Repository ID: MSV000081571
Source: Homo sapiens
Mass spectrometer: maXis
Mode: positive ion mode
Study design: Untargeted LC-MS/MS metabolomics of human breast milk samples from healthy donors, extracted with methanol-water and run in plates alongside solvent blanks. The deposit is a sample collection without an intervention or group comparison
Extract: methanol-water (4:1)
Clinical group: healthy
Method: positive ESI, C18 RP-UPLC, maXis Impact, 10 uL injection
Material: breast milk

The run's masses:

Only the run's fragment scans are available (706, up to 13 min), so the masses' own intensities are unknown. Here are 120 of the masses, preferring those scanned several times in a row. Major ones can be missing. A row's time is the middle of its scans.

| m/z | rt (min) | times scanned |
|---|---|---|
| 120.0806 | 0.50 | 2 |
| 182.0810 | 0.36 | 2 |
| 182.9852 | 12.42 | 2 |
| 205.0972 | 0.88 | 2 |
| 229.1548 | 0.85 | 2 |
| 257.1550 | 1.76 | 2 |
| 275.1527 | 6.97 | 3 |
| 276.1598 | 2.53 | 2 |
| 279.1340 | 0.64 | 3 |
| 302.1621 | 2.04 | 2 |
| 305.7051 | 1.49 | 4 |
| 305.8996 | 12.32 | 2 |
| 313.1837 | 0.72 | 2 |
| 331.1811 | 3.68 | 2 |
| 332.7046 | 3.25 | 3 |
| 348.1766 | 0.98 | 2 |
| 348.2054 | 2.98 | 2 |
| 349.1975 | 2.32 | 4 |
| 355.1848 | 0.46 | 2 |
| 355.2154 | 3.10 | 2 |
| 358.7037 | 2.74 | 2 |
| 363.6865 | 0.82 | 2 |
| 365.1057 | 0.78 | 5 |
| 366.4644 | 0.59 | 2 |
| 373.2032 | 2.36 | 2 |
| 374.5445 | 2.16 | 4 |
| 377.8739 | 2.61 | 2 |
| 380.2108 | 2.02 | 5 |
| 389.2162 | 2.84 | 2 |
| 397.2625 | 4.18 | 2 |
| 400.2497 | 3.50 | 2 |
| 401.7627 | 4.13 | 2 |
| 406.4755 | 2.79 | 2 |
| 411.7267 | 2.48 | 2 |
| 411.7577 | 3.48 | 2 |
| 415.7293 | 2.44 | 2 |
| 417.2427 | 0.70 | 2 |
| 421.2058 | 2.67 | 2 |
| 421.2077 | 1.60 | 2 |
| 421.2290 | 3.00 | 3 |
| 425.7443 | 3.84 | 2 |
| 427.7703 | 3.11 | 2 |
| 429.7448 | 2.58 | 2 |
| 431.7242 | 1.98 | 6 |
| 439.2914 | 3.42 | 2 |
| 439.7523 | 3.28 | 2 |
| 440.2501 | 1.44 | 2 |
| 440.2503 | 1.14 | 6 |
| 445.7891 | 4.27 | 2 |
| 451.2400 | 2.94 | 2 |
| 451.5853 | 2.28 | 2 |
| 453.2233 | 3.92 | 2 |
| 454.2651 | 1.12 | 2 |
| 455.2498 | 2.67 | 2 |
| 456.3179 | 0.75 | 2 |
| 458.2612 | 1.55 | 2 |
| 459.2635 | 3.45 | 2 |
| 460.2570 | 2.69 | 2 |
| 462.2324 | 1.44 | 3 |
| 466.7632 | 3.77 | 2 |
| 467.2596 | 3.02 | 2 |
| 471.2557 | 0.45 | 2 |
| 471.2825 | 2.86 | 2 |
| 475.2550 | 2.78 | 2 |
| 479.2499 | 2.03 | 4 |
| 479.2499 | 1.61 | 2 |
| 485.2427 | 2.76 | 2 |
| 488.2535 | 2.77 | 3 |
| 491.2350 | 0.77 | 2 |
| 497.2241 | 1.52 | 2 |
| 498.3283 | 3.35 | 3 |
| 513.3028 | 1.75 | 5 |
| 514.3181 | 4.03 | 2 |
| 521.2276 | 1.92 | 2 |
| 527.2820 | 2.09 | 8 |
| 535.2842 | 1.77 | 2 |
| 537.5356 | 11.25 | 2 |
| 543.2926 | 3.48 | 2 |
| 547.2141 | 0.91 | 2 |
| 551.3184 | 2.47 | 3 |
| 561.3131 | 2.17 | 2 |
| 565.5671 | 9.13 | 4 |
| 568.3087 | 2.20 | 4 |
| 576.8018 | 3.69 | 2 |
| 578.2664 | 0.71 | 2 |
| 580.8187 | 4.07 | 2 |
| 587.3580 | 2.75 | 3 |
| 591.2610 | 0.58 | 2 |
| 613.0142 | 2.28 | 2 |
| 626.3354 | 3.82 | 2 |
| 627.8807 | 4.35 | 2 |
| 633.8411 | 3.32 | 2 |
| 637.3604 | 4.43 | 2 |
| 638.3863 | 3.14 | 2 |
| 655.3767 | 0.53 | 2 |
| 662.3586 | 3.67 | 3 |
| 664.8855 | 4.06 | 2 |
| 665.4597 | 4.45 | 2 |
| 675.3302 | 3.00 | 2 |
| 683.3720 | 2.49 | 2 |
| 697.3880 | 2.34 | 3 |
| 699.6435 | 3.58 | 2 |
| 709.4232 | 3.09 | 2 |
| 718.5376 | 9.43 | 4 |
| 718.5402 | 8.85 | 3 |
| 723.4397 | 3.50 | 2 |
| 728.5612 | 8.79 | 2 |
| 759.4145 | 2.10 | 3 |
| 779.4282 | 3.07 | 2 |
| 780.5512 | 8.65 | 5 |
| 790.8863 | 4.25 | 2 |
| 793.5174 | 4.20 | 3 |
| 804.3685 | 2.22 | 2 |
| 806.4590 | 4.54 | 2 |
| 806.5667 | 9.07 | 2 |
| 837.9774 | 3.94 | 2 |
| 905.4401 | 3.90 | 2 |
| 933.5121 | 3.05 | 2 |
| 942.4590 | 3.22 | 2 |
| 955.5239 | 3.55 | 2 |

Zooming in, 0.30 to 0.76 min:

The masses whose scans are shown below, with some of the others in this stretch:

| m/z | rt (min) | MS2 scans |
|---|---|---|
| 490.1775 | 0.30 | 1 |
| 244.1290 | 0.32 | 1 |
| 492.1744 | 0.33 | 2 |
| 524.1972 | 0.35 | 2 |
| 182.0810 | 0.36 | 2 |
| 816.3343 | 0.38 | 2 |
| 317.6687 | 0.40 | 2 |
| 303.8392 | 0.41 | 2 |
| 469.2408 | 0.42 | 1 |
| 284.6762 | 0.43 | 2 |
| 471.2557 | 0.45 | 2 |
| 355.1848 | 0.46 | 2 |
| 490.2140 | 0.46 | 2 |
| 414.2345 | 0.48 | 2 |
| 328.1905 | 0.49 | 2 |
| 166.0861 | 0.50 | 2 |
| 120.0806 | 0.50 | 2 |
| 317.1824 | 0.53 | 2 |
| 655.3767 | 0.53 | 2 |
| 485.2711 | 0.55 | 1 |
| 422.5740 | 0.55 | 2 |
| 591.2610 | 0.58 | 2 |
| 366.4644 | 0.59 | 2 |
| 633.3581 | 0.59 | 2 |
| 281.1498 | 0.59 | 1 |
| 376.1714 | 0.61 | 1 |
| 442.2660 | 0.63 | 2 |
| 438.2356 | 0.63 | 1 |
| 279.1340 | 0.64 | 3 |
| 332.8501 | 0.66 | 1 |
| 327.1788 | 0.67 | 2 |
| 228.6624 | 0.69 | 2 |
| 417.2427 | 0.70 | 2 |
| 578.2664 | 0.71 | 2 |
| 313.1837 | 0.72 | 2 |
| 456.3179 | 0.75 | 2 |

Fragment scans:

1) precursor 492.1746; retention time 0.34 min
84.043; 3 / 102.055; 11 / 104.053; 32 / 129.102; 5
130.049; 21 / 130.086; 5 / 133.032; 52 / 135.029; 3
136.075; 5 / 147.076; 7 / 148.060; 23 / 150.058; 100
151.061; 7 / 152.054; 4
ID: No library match. No confident formula. Low-mass fragments fit 147.076 C5H11N2O3+, 130.049 C5H8NO3+, 129.102 C6H13N2O+, 102.055 C4H8NO2+.

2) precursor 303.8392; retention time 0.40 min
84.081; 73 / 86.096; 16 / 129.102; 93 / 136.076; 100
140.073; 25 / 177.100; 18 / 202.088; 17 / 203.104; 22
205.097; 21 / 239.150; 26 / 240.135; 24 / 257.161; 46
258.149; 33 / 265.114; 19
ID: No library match. No confident formula. Low-mass fragments fit 86.096 C5H12N+, 84.081 C5H10N+. Possible markers: 86.096 (leucine or isoleucine immonium), 84.081 (lysine or pipecolate immonium).

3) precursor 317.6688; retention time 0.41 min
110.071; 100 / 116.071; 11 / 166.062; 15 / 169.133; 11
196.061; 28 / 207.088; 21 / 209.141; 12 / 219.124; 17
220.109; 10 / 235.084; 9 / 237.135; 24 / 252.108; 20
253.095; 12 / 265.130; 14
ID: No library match. No confident formula. Low-mass fragments fit 116.071 C5H10NO2+, 110.071 C5H8N3+. Possible markers: 110.071 (histidine immonium).

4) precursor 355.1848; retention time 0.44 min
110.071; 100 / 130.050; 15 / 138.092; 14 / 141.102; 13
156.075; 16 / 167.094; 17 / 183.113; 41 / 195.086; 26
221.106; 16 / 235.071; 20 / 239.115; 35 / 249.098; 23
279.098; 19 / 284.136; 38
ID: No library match. No confident formula. Low-mass fragments fit 138.092 C8H12NO+, 130.050 C5H8NO3+, 110.071 C5H8N3+. Possible markers: 110.071 (histidine immonium).

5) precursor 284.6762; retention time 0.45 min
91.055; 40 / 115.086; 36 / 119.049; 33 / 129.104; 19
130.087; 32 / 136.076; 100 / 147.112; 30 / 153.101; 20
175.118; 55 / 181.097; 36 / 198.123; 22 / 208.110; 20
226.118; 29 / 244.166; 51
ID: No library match. No confident formula.

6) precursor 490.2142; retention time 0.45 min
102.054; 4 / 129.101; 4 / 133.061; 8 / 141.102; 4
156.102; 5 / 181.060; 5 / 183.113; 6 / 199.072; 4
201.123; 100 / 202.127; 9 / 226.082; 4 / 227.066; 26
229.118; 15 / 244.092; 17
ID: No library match. No confident formula.

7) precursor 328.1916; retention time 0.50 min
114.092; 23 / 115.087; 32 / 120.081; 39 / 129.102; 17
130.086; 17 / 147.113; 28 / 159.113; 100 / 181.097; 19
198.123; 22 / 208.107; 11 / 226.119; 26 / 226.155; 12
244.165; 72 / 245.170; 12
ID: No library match. No confident formula. Low-mass fragments fit 147.113 C6H15N2O2+, 120.081 C8H10N+, 115.087 C5H11N2O+, 114.092 C6H12NO+. Possible markers: 120.081 (phenylalanine immonium).

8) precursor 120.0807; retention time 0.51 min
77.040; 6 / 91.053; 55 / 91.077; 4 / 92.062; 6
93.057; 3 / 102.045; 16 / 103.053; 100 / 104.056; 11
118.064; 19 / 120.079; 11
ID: Ion formula C8H10N+; adduct and structure open.
Assigned peaks:
91.053 = C7H7+ (loss of CH3N)
103.053 = C8H7+ (loss of NH3)

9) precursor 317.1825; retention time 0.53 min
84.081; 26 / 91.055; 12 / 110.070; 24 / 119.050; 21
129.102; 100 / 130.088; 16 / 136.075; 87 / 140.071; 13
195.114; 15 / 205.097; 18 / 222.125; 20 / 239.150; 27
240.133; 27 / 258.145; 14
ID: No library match. Ranked ion formulas (unconfirmed): C13H25N4O5+ 0.11. Low-mass fragments fit 140.071 C7H10NO2+, 129.102 C6H13N2O+, 91.055 C7H7+, 84.081 C5H10N+. Possible markers: 84.081 (lysine or pipecolate immonium).

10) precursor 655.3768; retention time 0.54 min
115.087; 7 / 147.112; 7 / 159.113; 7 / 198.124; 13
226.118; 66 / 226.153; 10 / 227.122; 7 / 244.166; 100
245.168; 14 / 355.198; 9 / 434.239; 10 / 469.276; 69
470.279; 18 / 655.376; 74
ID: Ion C29H51N8O9+, likely [M+H]+ of C29H50N8O9; structure open. Likely class: Carboxylic acids and derivatives.
Assigned peaks:
115.087 = C5H11N2O+
147.112 = C6H15N2O2+
159.113 = C7H15N2O2+
198.124 = C9H16N3O2+
226.153 = C9H18N6O+•
244.166 = C11H22N3O3+
469.276 = C21H37N6O6+ (loss of C8H14N2O3)
655.376 = C29H51N8O9+ precursor

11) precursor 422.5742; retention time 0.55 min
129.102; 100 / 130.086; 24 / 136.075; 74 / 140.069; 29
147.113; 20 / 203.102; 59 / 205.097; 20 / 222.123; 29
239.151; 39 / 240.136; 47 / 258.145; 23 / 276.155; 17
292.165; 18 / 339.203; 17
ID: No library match. No confident formula. Low-mass fragments fit 130.086 C6H12NO2+.

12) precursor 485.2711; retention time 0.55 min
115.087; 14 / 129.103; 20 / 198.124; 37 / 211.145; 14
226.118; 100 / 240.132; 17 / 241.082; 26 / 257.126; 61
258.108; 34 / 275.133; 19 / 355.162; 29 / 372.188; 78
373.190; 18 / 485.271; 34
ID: Ion C21H37N6O7+, likely [M+H]+ of C21H36N6O7; structure open. Likely class: Polypeptides.
Assigned peaks:
115.087 = C5H11N2O+
129.103 = C6H13N2O+
198.124 = C9H16N3O2+
211.145 = C11H19N2O2+
258.108 = C10H16N3O5+
355.162 = C15H23N4O6+ (loss of C6H14N2O)
372.188 = C15H26N5O6+ (loss of C6H11NO)
485.271 = C21H37N6O7+ precursor
Chance of each structure for C21H36N6O7 [M+H]+:
CCC(C)C(N)C(=O)N1CCCC1C(=O)NC(CCC(N)=O)C(=O)NC(CCC(N)=O)C(=O)O (in silico) 9%
CC(C)CC(N)C(=O)N1CCCC1C(=O)NC(CCC(N)=O)C(=O)NC(CCC(N)=O)C(=O)O (in silico) 5%
something else 86%

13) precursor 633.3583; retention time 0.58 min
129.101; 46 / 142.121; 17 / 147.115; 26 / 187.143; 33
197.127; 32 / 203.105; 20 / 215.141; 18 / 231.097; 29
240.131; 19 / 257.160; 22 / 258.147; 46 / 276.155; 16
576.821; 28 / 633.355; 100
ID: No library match. No confident formula.

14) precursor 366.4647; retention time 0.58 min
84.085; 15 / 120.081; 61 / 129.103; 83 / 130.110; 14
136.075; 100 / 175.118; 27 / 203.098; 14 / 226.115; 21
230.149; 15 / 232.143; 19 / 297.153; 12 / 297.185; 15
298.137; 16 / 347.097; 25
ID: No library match. No confident formula. Low-mass fragments fit 129.103 C6H13N2O+, 120.081 C8H10N+. Possible markers: 120.081 (phenylalanine immonium).

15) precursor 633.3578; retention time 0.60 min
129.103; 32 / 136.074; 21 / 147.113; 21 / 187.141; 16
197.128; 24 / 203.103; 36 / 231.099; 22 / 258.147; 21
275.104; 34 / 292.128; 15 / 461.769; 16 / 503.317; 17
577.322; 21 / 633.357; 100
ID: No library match. No confident formula. Low-mass fragments fit 129.103 C6H13N2O+.

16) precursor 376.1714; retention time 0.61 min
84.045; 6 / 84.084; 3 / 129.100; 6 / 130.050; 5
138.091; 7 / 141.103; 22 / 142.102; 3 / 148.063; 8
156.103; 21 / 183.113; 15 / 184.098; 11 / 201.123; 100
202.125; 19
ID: Ion C15H26N3O8+, likely [M+H]+ of C15H25N3O8; structure open. Likely class: Polypeptides.
Assigned peaks:
84.045 = C4H6NO+
130.050 = C5H8NO3+
138.091 = C8H12NO+
141.103 = C7H13N2O+
156.103 = C8H14NO2+
183.113 = C9H15N2O2+ (loss of C6H11NO6)
201.123 = C9H17N2O3+ (loss of C6H9NO5)
Chance of each structure for C15H25N3O8 [M+H]+:
Asp-Ile-Glu, CCC(C)C(NC(=O)C(N)CC(=O)O)C(=O)NC(CCC(=O)O)C(=O)O 15%
Asp-Leu-Glu, CC(C)CC(NC(=O)C(N)CC(=O)O)C(=O)NC(CCC(=O)O)C(=O)O 4%
something else 81%

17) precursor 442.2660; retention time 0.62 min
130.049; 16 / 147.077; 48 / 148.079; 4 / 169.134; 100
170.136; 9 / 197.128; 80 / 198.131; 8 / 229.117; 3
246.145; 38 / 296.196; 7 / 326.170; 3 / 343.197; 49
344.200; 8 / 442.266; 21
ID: Ion C20H36N5O6+, likely [M+H]+ of C20H35N5O6; structure open. Likely class: Polypeptides.
Assigned peaks:
130.049 = C5H8NO3+
147.077 = C5H11N2O3+
169.134 = C9H17N2O+
197.128 = C10H17N2O2+
246.145 = C10H20N3O4+ (loss of C10H16N2O2)
296.196 = C15H26N3O3+ (loss of C5H10N2O3)
343.197 = C15H27N4O5+ (loss of C5H9NO)
442.266 = C20H36N5O6+ precursor
Chance of each structure for C20H35N5O6 [M+H]+:
CC(C)C(N)C(=O)N1CCCC1C(=O)NC(C(=O)NC(CCC(N)=O)C(=O)O)C(C)C (in silico) 20%
something else 80%

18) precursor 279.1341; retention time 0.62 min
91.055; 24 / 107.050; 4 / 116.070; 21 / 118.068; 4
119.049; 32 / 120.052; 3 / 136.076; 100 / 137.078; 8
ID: [M+H]+ of C14H18N2O4. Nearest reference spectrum tyrosyl-proline, C(N)(Cc1ccc(O)cc1)C(=O)N1CCCC1C(=O)O; the fit is partial, so an isomer is as likely. Belongs to Carboxylic acids and derivatives.
Assigned peaks:
91.055 = C7H7+ (loss of C7H12N2O4)
116.070 = C5H10NO2+ (loss of C9H9NO2)
119.049 = C8H7O+ (loss of C6H12N2O3)
136.076 = C8H10NO+ (loss of C6H9NO3)

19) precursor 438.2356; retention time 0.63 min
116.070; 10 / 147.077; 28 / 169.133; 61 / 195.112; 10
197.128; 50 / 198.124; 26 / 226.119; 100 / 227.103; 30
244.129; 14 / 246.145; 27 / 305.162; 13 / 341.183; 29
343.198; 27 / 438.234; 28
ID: Ion C20H32N5O6+, likely [M+H]+ of C20H31N5O6; structure open.
Assigned peaks:
116.070 = C5H10NO2+
147.077 = C5H11N2O3+
169.133 = C9H17N2O+
195.112 = C10H15N2O2+
197.128 = C10H17N2O2+
198.124 = C9H16N3O2+
227.103 = C10H15N2O4+
244.129 = C10H18N3O4+ (loss of C10H14N2O2)
246.145 = C10H20N3O4+ (loss of C10H12N2O2)
341.183 = C15H25N4O5+ (loss of C5H7NO)
343.198 = C15H27N4O5+ (loss of C5H5NO)
438.234 = C20H32N5O6+ precursor
Chance of each structure for C20H31N5O6 [M+H]+:
NC(=O)CCC(NC(=O)C1CCCN1C(=O)C1CCCN1)C(=O)N1CCCC1C(=O)O (in silico) 12%
CC(C)C(NC(=O)C1CCCN1C(=O)C1CC=CN1)C(=O)NC(CCC(N)=O)C(=O)O (in silico) 3%
something else 85%

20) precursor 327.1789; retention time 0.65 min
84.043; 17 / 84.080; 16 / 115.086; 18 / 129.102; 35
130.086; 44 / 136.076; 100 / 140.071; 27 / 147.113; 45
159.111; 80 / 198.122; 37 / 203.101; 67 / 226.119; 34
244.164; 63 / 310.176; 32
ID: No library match. No confident formula. Low-mass fragments fit 140.071 C7H10NO2+, 136.076 C8H10NO+, 129.102 C6H13N2O+, 115.086 C5H11N2O+, 84.080 C5H10N+. Possible markers: 136.076 (tyrosine immonium), 84.080 (lysine or pipecolate immonium).

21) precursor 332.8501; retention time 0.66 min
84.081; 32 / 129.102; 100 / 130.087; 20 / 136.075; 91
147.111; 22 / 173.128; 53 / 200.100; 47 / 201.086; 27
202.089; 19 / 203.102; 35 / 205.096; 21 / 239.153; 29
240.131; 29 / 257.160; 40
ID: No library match. No confident formula. Low-mass fragments fit 130.087 C6H12NO2+, 84.081 C5H10N+. Possible markers: 84.081 (lysine or pipecolate immonium).

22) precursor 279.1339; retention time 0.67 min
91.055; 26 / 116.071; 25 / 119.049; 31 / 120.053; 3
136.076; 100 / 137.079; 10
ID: C14H18N2O4, [M+H]+: tyrosyl-proline or an isomer (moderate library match). NC(Cc1ccc(O)cc1)C(=O)N1CCCC1C(=O)O. Class: Organic acids and derivatives / Carboxylic acids and derivatives.
Assigned peaks:
91.055 = C7H7+ (loss of C7H12N2O4)
116.071 = C5H10NO2+ (loss of C9H9NO2)
119.049 = C8H7O+ (loss of C6H12N2O3)
136.076 = C8H10NO+ (loss of C6H9NO3)

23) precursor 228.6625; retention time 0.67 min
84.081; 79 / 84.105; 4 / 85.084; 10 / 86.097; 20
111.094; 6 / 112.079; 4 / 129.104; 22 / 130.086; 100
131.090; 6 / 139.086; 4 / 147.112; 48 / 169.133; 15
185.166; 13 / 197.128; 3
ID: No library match. No confident formula.

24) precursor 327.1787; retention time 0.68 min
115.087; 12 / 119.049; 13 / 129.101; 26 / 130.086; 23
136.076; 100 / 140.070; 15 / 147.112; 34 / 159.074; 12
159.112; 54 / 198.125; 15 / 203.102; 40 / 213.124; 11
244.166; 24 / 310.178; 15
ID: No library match. No confident formula. Low-mass fragments fit 115.087 C5H11N2O+.

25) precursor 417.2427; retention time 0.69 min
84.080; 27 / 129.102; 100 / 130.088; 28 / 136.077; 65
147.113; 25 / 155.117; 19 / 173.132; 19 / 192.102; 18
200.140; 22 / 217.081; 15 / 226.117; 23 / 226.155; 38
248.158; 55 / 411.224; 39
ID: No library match. No confident formula. Low-mass fragments fit 173.132 C13H17+, 84.080 C5H10N+. Possible markers: 84.080 (lysine or pipecolate immonium).

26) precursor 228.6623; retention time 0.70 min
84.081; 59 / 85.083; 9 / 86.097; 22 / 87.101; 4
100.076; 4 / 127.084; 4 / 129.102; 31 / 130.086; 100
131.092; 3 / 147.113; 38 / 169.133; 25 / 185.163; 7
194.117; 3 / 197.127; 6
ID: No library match. No confident formula.

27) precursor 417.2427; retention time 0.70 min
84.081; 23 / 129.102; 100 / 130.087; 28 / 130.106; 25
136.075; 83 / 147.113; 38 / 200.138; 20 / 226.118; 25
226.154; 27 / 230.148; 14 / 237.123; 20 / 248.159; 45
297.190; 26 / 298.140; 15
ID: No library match. No confident formula. Low-mass fragments fit 130.087 C6H12NO2+, 129.102 C6H13N2O+, 84.081 C5H10N+. Possible markers: 84.081 (lysine or pipecolate immonium).

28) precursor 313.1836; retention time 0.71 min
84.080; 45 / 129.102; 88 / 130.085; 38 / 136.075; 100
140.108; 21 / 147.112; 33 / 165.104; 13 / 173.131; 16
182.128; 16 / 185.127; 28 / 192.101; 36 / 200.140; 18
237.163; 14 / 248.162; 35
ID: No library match. No confident formula. Low-mass fragments fit 84.080 C5H10N+. Possible markers: 84.080 (lysine or pipecolate immonium).

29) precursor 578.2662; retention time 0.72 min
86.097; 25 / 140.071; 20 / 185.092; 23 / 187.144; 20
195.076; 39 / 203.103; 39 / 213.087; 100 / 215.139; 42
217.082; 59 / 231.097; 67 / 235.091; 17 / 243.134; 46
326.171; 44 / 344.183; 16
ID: Ion C23H40N5O12+, likely [M+H]+ of C23H39N5O12; structure open.
Assigned peaks:
86.097 = C5H12N+
140.071 = C7H10NO2+
185.092 = C8H13N2O3+
187.144 = C9H19N2O2+
195.076 = C9H11N2O3+
203.103 = C8H15N2O4+
213.087 = C9H13N2O4+
215.139 = C10H19N2O3+
217.082 = C8H13N2O5+
231.097 = C9H15N2O5+
235.091 = C8H15N2O6+
243.134 = C11H19N2O4+
326.171 = C15H24N3O5+
Chance of each structure for C23H39N5O12 [M+H]+:
CC(C)CC(NC(=O)C(NC(=O)C(N)CCC(=O)O)C(C)O)C(=O)NC(CCC(=O)O)C(=O)NC(CO)C(=O)O (in silico) 12%
CCC(C)C(NC(=O)C(CCC(=O)O)NC(=O)C(N)C(C)O)C(=O)NC(CCC(=O)O)C(=O)NC(CO)C(=O)O (in silico) 5%
something else 83%

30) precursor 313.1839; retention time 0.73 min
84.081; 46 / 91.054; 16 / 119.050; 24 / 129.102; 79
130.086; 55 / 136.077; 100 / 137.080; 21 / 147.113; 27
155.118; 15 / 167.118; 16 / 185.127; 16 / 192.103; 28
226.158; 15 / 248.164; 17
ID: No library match. No confident formula. Low-mass fragments fit 155.118 C8H15N2O+, 147.113 C6H15N2O2+, 130.086 C6H12NO2+, 91.054 C7H7+, 84.081 C5H10N+. Possible markers: 91.054 (benzyl or tropylium), 84.081 (lysine or pipecolate immonium).

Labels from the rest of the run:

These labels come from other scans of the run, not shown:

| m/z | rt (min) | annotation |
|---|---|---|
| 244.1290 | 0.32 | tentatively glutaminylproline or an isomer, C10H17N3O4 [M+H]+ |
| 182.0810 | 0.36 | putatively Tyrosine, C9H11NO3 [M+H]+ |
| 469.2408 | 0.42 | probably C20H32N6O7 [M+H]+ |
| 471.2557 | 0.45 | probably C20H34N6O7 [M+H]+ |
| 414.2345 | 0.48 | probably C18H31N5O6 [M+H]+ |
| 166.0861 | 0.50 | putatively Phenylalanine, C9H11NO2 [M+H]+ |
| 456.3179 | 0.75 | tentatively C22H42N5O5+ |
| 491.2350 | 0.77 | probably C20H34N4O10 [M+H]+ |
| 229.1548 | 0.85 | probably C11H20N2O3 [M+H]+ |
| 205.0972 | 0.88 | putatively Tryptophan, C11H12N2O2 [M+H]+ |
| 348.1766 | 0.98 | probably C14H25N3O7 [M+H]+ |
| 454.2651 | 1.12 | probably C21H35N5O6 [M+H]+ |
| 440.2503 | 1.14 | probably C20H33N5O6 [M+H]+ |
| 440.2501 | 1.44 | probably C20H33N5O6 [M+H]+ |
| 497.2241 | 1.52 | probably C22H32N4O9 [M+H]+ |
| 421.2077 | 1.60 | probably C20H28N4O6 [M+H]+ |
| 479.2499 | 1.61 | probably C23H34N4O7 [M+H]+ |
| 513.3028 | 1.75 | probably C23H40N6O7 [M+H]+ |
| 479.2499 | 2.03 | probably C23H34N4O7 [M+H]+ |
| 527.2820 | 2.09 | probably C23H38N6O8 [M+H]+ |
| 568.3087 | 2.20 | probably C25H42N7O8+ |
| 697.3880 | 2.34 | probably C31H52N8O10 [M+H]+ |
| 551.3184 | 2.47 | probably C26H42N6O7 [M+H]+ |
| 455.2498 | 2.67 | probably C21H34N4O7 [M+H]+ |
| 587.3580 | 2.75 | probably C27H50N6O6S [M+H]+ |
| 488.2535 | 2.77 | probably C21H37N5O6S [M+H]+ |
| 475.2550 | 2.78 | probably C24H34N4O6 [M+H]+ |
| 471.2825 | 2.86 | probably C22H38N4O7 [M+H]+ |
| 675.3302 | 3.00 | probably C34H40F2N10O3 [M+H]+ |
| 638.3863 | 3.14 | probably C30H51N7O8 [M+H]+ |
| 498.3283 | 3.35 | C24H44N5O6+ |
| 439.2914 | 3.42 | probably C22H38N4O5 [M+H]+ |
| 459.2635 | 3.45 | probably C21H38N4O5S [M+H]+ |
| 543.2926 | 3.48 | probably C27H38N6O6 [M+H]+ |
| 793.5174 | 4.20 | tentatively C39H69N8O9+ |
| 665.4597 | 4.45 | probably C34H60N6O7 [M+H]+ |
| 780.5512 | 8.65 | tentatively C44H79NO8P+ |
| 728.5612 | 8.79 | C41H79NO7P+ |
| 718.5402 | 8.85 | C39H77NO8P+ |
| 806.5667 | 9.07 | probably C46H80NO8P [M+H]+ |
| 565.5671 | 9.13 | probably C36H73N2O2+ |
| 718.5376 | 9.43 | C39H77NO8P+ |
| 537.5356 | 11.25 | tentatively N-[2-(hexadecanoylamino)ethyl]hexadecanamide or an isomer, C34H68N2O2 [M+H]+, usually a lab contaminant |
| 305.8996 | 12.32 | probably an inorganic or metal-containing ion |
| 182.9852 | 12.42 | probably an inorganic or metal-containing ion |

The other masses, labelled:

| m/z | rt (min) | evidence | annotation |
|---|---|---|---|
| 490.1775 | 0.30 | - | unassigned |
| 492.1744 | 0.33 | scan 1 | unassigned |
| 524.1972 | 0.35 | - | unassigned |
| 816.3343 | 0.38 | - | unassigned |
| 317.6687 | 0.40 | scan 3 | unassigned |
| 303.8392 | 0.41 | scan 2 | unassigned |
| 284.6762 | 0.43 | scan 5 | unassigned |
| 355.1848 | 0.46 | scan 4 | unassigned |
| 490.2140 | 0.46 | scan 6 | unassigned |
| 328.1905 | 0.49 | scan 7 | unassigned |
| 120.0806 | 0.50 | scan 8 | C8H10N+ |
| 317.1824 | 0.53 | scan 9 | unassigned |
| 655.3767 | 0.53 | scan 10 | probably C29H50N8O9 [M+H]+ |
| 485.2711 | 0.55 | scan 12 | probably C21H36N6O7 [M+H]+ |
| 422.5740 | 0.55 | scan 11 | unassigned |
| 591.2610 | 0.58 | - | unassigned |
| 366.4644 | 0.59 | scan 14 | unassigned |
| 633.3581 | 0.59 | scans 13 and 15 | unassigned |
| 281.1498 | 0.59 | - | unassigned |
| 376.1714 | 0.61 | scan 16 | probably C15H25N3O8 [M+H]+ |
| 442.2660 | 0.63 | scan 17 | probably C20H35N5O6 [M+H]+ |
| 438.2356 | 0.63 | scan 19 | probably C20H31N5O6 [M+H]+ |
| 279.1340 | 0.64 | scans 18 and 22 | tentatively tyrosyl-proline or an isomer, C14H18N2O4 [M+H]+ |
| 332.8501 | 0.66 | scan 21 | unassigned |
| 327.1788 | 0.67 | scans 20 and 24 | unassigned |
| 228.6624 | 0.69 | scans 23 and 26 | unassigned |
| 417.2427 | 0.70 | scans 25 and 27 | unassigned |
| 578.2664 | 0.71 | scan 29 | probably C23H39N5O12 [M+H]+ |
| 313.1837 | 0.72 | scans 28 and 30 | unassigned |
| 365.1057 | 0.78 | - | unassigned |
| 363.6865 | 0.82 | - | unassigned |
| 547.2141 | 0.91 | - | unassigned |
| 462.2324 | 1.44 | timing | probably [M+Na]+ of the molecule that gives 440.2501 (C20H33N5O6) |
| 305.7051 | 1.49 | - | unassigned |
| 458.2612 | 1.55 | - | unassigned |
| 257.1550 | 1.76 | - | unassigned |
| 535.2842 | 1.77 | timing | probably [M+Na]+ of the molecule that gives 513.3028 (C23H40N6O7) |
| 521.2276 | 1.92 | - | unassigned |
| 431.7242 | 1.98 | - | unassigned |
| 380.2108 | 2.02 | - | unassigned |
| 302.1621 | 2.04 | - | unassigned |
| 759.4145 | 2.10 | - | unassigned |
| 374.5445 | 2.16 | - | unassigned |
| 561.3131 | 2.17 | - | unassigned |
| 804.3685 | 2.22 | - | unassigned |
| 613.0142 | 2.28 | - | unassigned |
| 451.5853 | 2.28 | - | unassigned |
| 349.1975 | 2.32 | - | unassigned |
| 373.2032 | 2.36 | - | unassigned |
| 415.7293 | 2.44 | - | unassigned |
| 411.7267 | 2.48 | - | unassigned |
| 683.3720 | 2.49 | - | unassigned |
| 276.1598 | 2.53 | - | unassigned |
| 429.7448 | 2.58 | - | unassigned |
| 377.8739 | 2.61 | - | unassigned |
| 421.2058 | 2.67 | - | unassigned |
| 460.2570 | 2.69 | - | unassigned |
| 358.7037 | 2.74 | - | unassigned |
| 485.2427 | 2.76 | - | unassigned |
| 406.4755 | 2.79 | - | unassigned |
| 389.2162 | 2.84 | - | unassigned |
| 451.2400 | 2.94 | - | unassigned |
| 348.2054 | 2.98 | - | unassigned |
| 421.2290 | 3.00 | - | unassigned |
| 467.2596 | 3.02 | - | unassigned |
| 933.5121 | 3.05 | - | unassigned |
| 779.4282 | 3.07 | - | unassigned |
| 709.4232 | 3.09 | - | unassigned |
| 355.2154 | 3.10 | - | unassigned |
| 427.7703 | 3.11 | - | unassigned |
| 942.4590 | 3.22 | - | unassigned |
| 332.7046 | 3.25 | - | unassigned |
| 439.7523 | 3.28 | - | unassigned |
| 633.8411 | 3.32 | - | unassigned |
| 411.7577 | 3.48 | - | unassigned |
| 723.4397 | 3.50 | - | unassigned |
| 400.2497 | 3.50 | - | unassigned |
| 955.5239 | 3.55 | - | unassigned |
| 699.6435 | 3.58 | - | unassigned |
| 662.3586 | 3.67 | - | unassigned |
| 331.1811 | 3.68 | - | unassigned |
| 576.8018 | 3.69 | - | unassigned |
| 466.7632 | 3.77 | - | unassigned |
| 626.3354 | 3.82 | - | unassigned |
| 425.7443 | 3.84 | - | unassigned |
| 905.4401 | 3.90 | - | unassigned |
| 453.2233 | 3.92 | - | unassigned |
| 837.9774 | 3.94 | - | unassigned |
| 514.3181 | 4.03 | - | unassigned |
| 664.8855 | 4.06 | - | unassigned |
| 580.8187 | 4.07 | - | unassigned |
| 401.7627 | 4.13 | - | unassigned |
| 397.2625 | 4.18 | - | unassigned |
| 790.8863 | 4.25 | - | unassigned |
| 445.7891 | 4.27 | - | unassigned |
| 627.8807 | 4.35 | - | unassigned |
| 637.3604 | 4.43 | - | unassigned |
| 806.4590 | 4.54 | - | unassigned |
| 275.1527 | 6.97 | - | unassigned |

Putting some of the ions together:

- At 1.44 min, 2 masses probably come from one molecule, C20H33N5O6: 440.2501 [M+H]+ and 462.2324 [M+Na]+.
- At 1.75 min, 2 masses probably come from one molecule, C23H40N6O7: 513.3028 [M+H]+ and 535.2842 [M+Na]+.